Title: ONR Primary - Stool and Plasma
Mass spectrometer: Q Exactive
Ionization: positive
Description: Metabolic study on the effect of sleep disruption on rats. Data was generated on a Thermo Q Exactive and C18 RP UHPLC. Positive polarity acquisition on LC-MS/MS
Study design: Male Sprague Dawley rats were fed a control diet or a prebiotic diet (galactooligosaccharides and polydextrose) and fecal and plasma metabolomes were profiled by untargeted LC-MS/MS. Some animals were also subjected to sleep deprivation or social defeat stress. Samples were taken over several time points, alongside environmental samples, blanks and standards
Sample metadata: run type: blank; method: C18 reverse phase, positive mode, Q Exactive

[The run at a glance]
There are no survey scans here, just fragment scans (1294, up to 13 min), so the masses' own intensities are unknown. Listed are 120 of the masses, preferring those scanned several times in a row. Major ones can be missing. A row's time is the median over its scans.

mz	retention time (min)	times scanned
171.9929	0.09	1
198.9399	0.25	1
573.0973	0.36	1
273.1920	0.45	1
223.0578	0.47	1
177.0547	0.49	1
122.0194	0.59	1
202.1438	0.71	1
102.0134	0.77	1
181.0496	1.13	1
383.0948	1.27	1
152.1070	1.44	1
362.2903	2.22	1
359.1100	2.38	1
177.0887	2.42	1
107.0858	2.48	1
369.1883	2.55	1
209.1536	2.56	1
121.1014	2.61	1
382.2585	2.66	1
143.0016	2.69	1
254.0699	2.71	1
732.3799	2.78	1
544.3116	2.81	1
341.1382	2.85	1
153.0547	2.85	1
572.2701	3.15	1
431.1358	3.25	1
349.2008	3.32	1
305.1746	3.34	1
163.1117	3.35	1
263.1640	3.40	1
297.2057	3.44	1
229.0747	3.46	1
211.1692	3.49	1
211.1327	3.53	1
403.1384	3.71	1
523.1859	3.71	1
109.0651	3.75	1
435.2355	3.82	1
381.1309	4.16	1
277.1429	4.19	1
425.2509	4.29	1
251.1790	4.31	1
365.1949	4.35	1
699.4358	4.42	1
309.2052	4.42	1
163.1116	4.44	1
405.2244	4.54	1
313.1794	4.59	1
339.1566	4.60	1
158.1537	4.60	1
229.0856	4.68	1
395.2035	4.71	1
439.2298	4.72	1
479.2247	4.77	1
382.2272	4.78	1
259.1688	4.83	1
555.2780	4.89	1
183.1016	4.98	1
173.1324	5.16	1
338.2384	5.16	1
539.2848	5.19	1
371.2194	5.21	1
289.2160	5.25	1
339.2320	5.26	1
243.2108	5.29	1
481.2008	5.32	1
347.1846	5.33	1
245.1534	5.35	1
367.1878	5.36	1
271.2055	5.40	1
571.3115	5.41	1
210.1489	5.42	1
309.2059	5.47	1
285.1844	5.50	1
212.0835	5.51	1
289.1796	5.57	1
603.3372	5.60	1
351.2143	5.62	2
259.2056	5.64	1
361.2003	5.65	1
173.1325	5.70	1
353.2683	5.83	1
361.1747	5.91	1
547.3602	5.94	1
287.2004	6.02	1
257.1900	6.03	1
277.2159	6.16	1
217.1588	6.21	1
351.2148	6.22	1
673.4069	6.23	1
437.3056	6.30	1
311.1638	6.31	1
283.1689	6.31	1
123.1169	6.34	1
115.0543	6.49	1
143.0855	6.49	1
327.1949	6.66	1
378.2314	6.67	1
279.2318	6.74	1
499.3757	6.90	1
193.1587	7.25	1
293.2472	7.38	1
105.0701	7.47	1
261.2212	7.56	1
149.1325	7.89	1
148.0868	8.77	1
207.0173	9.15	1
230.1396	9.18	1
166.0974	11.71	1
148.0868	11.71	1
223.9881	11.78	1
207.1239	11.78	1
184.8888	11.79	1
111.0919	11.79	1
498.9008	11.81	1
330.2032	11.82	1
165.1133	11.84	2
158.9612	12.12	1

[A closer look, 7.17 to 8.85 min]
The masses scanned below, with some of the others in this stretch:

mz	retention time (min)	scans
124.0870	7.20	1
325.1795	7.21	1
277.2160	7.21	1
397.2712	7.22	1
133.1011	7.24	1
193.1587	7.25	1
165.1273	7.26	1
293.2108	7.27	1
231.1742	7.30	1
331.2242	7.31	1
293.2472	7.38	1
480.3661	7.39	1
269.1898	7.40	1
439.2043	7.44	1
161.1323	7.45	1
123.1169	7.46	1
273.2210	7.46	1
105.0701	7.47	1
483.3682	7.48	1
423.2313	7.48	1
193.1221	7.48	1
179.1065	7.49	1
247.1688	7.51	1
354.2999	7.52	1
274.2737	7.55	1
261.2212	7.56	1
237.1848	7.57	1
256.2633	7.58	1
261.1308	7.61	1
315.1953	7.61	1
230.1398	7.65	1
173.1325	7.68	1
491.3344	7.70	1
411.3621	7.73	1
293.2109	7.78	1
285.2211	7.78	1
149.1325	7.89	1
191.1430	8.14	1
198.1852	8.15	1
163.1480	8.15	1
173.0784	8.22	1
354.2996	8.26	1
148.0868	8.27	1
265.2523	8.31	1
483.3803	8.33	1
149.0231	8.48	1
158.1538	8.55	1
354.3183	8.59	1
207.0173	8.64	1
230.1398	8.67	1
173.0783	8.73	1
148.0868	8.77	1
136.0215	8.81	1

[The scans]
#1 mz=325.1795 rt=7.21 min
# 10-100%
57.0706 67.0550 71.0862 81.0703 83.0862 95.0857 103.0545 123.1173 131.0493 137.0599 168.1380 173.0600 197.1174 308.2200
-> By mass alone: 168.1380 C10H18NO+, 137.0599 C8H9O2+, 123.1173 C9H15+, 103.0545 C8H7+, 95.0857 C7H11+, 81.0703 C6H9+.

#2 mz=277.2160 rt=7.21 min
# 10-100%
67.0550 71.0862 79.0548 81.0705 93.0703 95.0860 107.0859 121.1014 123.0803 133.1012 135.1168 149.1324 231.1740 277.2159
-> The ion is C18H29O2+.
Peaks:
m/z 67.0550 C5H7+
m/z 71.0862 C5H11+
m/z 79.0548 C6H7+ (loss of C12H22O2)
m/z 81.0705 C6H9+ (loss of C12H20O2)
m/z 93.0703 C7H9+ (loss of C11H20O2)
m/z 95.0860 C7H11+ (loss of C11H18O2)
m/z 107.0859 C8H11+ (loss of C10H18O2)
m/z 121.1014 C9H13+ (loss of C9H16O2)
m/z 123.0803 C8H11O+ (loss of C10H18O)
m/z 133.1012 C10H13+ (loss of C8H16O2)
m/z 135.1168 C10H15+ (loss of C8H14O2)
m/z 149.1324 C11H17+ (loss of C7H12O2)
m/z 231.1740 C16H23O+ (loss of C2H6O)
m/z 277.2159 C18H29O2+ (precursor)

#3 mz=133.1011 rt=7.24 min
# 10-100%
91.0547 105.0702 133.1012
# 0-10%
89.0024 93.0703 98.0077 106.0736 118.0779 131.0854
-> The ion is C10H13+.
Peaks:
m/z 91.0547 C7H7+ (loss of C3H6)
m/z 93.0703 C7H9+ (loss of C3H4)
m/z 105.0702 C8H9+ (loss of C2H4)
m/z 133.1012 C10H13+ (precursor)

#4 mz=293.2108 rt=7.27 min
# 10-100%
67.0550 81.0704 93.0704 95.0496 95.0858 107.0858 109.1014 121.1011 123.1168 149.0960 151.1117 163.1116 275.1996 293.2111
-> The ion is C18H29O3+. Class: Fatty Acyls.
Peaks:
m/z 67.0550 C5H7+
m/z 81.0704 C6H9+
m/z 93.0704 C7H9+
m/z 95.0496 C6H7O+ (loss of C12H22O2)
m/z 95.0858 C7H11+ (loss of C11H18O3)
m/z 107.0858 C8H11+ (loss of C10H18O3)
m/z 109.1014 C8H13+ (loss of C10H16O3)
m/z 121.1011 C9H13+ (loss of C9H16O3)
m/z 123.1168 C9H15+ (loss of C9H14O3)
m/z 149.0960 C10H13O+ (loss of C8H16O2)
m/z 151.1117 C10H15O+ (loss of C8H14O2)
m/z 163.1116 C11H15O+ (loss of C7H14O2)
m/z 293.2111 C18H29O3+ (precursor)

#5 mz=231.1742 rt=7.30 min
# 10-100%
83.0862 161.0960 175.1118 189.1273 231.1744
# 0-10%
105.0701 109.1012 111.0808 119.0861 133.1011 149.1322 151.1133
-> The ion is C16H23O+.
Peaks:
m/z 83.0862 C6H11+ (loss of C10H12O)
m/z 105.0701 C8H9+ (loss of C8H14O)
m/z 109.1012 C8H13+ (loss of C8H10O)
m/z 111.0808 C7H11O+ (loss of C9H12)
m/z 119.0861 C9H11+ (loss of C7H12O)
m/z 133.1011 C10H13+ (loss of C6H10O)
m/z 149.1322 C11H17+ (loss of C5H6O)
m/z 161.0960 C11H13O+ (loss of C5H10)
m/z 175.1118 C12H15O+ (loss of C4H8)
m/z 189.1273 C13H17O+ (loss of C3H6)
m/z 231.1744 C16H23O+ (precursor)

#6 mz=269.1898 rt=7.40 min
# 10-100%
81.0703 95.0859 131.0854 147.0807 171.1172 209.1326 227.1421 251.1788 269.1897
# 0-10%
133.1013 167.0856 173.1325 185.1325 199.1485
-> The ion is C19H25O+.
Peaks:
m/z 81.0703 C6H9+ (loss of C13H16O)
m/z 95.0859 C7H11+ (loss of C12H14O)
m/z 131.0854 C10H11+ (loss of C9H14O)
m/z 133.1013 C10H13+ (loss of C9H12O)
m/z 147.0807 C10H11O+ (loss of C9H14)
m/z 167.0856 C13H11+ (loss of C6H14O)
m/z 171.1172 C13H15+ (loss of C6H10O)
m/z 173.1325 C13H17+ (loss of C6H8O)
m/z 185.1325 C14H17+ (loss of C5H8O)
m/z 199.1485 C15H19+ (loss of C4H6O)
m/z 209.1326 C16H17+ (loss of C3H8O)
m/z 269.1897 C19H25O+ (precursor)

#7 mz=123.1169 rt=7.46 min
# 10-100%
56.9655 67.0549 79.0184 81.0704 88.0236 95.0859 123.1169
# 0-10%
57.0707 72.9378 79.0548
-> The ion is C9H15+.
Peaks:
m/z 57.0707 C4H9+ (loss of C5H6)
m/z 67.0549 C5H7+ (loss of C4H8)
m/z 79.0548 C6H7+ (loss of C3H8)
m/z 81.0704 C6H9+ (loss of C3H6)
m/z 95.0859 C7H11+ (loss of C2H4)
m/z 123.1169 C9H15+ (precursor)

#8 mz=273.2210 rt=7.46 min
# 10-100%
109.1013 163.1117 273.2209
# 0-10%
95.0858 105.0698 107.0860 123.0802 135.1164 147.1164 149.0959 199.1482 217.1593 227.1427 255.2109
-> The ion is C19H29O+.
Peaks:
m/z 95.0858 C7H11+ (loss of C12H18O)
m/z 105.0698 C8H9+ (loss of C11H20O)
m/z 107.0860 C8H11+ (loss of C11H18O)
m/z 109.1013 C8H13+ (loss of C11H16O)
m/z 123.0802 C8H11O+ (loss of C11H18)
m/z 135.1164 C10H15+ (loss of C9H14O)
m/z 147.1164 C11H15+ (loss of C8H14O)
m/z 149.0959 C10H13O+ (loss of C9H16)
m/z 163.1117 C11H15O+ (loss of C8H14)
m/z 199.1482 C15H19+ (loss of C4H10O)
m/z 217.1593 C15H21O+ (loss of C4H8)
m/z 255.2109 C19H27+ (loss of H2O)
m/z 273.2209 C19H29O+ (precursor)

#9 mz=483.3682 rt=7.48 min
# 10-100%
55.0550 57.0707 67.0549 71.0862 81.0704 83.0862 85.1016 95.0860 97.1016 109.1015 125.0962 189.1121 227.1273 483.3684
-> Candidate ion formulas, none certain: C28H51O6+, score 0.45. By mass alone: 125.0962 C8H13O+, 109.1015 C8H13+, 97.1016 C7H13+, 95.0860 C7H11+, 85.1016 C6H13+, 81.0704 C6H9+.

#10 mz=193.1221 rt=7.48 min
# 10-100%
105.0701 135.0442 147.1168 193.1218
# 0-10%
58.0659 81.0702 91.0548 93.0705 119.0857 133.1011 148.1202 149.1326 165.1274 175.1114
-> The ion is C12H17O2+.
Peaks:
m/z 81.0702 C6H9+ (loss of C6H8O2)
m/z 91.0548 C7H7+ (loss of C5H10O2)
m/z 93.0705 C7H9+ (loss of C5H8O2)
m/z 105.0701 C8H9+ (loss of C4H8O2)
m/z 119.0857 C9H11+ (loss of C3H6O2)
m/z 133.1011 C10H13+ (loss of C2H4O2)
m/z 135.0442 C8H7O2+ (loss of C4H10)
m/z 147.1168 C11H15+ (loss of CH2O2)
m/z 149.1326 C11H17+ (loss of CO2)
m/z 165.1274 C11H17O+ (loss of CO)
m/z 175.1114 C12H15O+ (loss of H2O)
m/z 193.1218 C12H17O2+ (precursor)

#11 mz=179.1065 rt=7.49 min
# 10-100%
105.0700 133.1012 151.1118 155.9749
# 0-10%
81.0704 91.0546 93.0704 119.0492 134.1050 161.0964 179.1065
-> C11H15O2+; most likely C11H14O2 as [M+H]+. No structure assigned.
Peaks:
m/z 81.0704 C6H9+ (loss of C5H6O2)
m/z 91.0546 C7H7+ (loss of C4H8O2)
m/z 93.0704 C7H9+ (loss of C4H6O2)
m/z 105.0700 C8H9+ (loss of C3H6O2)
m/z 119.0492 C8H7O+ (loss of C3H8O)
m/z 133.1012 C10H13+ (loss of CH2O2)
m/z 151.1118 C10H15O+ (loss of CO)
m/z 161.0964 C11H13O+ (loss of H2O)
m/z 179.1065 C11H15O2+ (precursor)

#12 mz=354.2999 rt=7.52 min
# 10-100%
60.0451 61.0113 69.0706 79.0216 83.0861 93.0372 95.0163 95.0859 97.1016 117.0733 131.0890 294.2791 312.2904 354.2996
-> The ion is C21H40NO3+.
Peaks:
m/z 60.0451 C2H6NO+
m/z 69.0706 C5H9+
m/z 83.0861 C6H11+
m/z 95.0859 C7H11+
m/z 97.1016 C7H13+
m/z 294.2791 C19H36NO+ (loss of C2H4O2)
m/z 312.2904 C19H38NO2+ (loss of C2H2O)
m/z 354.2996 C21H40NO3+ (precursor)

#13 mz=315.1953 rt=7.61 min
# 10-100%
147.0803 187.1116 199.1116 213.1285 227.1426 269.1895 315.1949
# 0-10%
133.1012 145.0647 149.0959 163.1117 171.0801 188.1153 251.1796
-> [M+H]+ of C20H26O3; a weak lead is CC(C)c1ccc2c(c1)C(=O)CC1C(C)(C(=O)O)CCCC21C or something close to it.
Structure candidates for C20H26O3 [M+H]+, most likely first:
CC(C)c1ccc2c(c1)C(=O)CC1C(C)(C(=O)O)CCCC21C: 0.37
CC(C)c1ccc2c(c1)C(=O)CC1C(C)(OC=O)CCCC21C: 0.08
12-Oxograndiflorenic acid, C=C1CC23CCC4C(C)(C(=O)O)CCCC4(C)C2=CC(=O)C1C3: 0.06
CC(C)c1ccc2c(c1)CC(=O)C1C(C)(C(=O)O)CCCC21C: 0.05
CC(C)c1ccc2c(c1)C(=O)CC1(C)C(C(=O)O)CCCC21C: 0.04
other: 0.40
Peaks:
m/z 133.1012 C10H13+ (loss of C10H14O3)
m/z 145.0647 C10H9O+ (loss of C10H18O2)
m/z 147.0803 C10H11O+ (loss of C10H16O2)
m/z 149.0959 C10H13O+ (loss of C10H14O2)
m/z 163.1117 C11H15O+ (loss of C9H12O2)
m/z 171.0801 C12H11O+ (loss of C8H16O2)
m/z 187.1116 C13H15O+ (loss of C7H12O2)
m/z 199.1116 C14H15O+ (loss of C6H12O2)
m/z 213.1285 C15H17O+ (loss of C5H10O2)
m/z 227.1426 C16H19O+ (loss of C4H8O2)
m/z 251.1796 C19H23+ (loss of CH2O2 + H2O)
m/z 269.1895 C19H25O+ (loss of CH2O2)
m/z 315.1949 C20H27O3+ (precursor)

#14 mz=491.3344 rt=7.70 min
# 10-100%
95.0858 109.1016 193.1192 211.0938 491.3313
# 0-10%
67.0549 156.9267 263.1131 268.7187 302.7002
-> By mass alone: 109.1016 C8H13+, 95.0858 C7H11+.

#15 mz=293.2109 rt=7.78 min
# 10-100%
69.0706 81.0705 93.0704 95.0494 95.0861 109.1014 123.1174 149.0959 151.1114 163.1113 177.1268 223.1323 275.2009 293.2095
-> Mass differences fit H2O to 275.2009. By mass alone: 149.0959 C10H13O+, 123.1174 C9H15+, 109.1014 C8H13+, 95.0861 C7H11+, 95.0494 C6H7O+, 93.0704 C7H9+.

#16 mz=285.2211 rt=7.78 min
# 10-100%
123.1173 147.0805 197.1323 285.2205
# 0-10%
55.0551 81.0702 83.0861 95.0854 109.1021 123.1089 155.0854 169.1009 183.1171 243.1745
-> C20H29O+; most likely C20H28O as [M+H]+. No structure assigned. Class: Prenol lipids.
Structure candidates for C20H28O [M+H]+, most likely first:
7-Dehydroabietanone, CC(C)c1ccc2c(c1)C(=O)CC1C(C)(C)CCCC21C: 0.49
other: 0.51
Peaks:
m/z 55.0551 C4H7+
m/z 81.0702 C6H9+
m/z 83.0861 C6H11+
m/z 95.0854 C7H11+ (loss of C13H18O)
m/z 109.1021 C8H13+ (loss of C12H16O)
m/z 123.1173 C9H15+ (loss of C11H14O)
m/z 147.0805 C10H11O+ (loss of C10H18)
m/z 155.0854 C12H11+ (loss of C8H18O)
m/z 169.1009 C13H13+ (loss of C7H16O)
m/z 183.1171 C14H15+ (loss of C6H14O)
m/z 197.1323 C15H17+ (loss of C5H12O)
m/z 243.1745 C17H23O+ (loss of C3H6)
m/z 285.2205 C20H29O+ (precursor)

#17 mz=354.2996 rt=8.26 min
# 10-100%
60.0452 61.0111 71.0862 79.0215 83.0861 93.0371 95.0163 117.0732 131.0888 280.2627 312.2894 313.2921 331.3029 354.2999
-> The ion is C21H40NO3+. A better scan would help confirm this.

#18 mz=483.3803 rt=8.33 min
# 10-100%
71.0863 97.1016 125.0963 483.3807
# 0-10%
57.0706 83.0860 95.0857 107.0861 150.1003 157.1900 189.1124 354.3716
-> Ion formula probably C30H52NaO3+. This ion alone may not settle the call.
Peaks:
m/z 57.0706 C4H9+
m/z 71.0863 C5H11+
m/z 83.0860 C6H11+
m/z 95.0857 C7H11+
m/z 97.1016 C7H13+
m/z 107.0861 C8H11+
m/z 125.0963 C8H13O+
m/z 483.3807 C30H52NaO3+ (precursor)

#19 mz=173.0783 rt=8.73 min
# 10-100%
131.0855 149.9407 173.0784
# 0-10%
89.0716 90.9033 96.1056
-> Likely inorganic or metal-containing ion. A better scan would help confirm this.

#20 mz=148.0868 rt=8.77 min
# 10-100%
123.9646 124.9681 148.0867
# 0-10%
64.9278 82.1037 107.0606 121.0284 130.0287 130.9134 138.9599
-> Ion formula probably C8H10N3+.

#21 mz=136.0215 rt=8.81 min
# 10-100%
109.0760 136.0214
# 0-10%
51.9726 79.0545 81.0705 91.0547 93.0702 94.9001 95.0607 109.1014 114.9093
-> No confident match or formula.

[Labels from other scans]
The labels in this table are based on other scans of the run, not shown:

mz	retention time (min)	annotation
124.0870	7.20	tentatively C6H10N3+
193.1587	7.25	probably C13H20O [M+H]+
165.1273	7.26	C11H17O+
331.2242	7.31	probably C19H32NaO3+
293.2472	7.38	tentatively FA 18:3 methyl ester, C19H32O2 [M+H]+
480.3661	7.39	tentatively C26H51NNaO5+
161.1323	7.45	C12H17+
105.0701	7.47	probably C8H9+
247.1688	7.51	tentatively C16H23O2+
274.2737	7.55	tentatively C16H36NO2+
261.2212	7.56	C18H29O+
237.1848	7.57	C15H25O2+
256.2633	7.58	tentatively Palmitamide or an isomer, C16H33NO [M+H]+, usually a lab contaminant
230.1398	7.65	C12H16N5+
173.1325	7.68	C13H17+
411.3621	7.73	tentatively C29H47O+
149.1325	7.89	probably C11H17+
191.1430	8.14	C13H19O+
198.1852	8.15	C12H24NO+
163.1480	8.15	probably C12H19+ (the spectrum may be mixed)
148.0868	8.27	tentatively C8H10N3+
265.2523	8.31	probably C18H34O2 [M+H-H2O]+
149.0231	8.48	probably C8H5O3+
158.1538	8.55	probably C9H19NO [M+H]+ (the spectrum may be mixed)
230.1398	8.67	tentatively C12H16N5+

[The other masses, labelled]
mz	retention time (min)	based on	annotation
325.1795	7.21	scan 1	unassigned
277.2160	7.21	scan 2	C18H29O2+
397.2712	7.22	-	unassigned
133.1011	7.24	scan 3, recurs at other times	C10H13+ (perhaps background, or a peak's tail)
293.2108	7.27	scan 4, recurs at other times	C18H29O3+ (perhaps background, or a peak's tail)
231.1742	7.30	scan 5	C16H23O+
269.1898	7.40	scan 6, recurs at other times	C19H25O+ (perhaps background, or a peak's tail)
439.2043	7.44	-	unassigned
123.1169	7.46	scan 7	C9H15+
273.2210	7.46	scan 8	C19H29O+
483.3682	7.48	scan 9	unassigned
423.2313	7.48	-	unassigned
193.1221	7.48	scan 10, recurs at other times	C12H17O2+ (perhaps background, or a peak's tail)
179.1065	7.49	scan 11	probably C11H14O2 [M+H]+
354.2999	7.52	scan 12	C21H40NO3+
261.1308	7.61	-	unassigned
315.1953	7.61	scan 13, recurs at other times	tentatively CC(C)c1ccc2c(c1)C(=O)CC1C(C)(C(=O)O)CCCC21C or an isomer, C20H26O3 [M+H]+ (perhaps background, or a peak's tail)
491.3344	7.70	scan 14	unassigned
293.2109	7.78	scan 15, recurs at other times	unassigned (perhaps background, or a peak's tail)
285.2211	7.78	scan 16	probably C20H28O [M+H]+
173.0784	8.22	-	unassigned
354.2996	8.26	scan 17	probably C21H40NO3+
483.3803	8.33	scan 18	tentatively C30H52NaO3+
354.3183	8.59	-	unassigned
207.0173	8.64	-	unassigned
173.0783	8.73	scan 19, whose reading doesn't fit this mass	unassigned
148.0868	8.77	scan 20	tentatively C8H10N3+
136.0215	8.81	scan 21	unassigned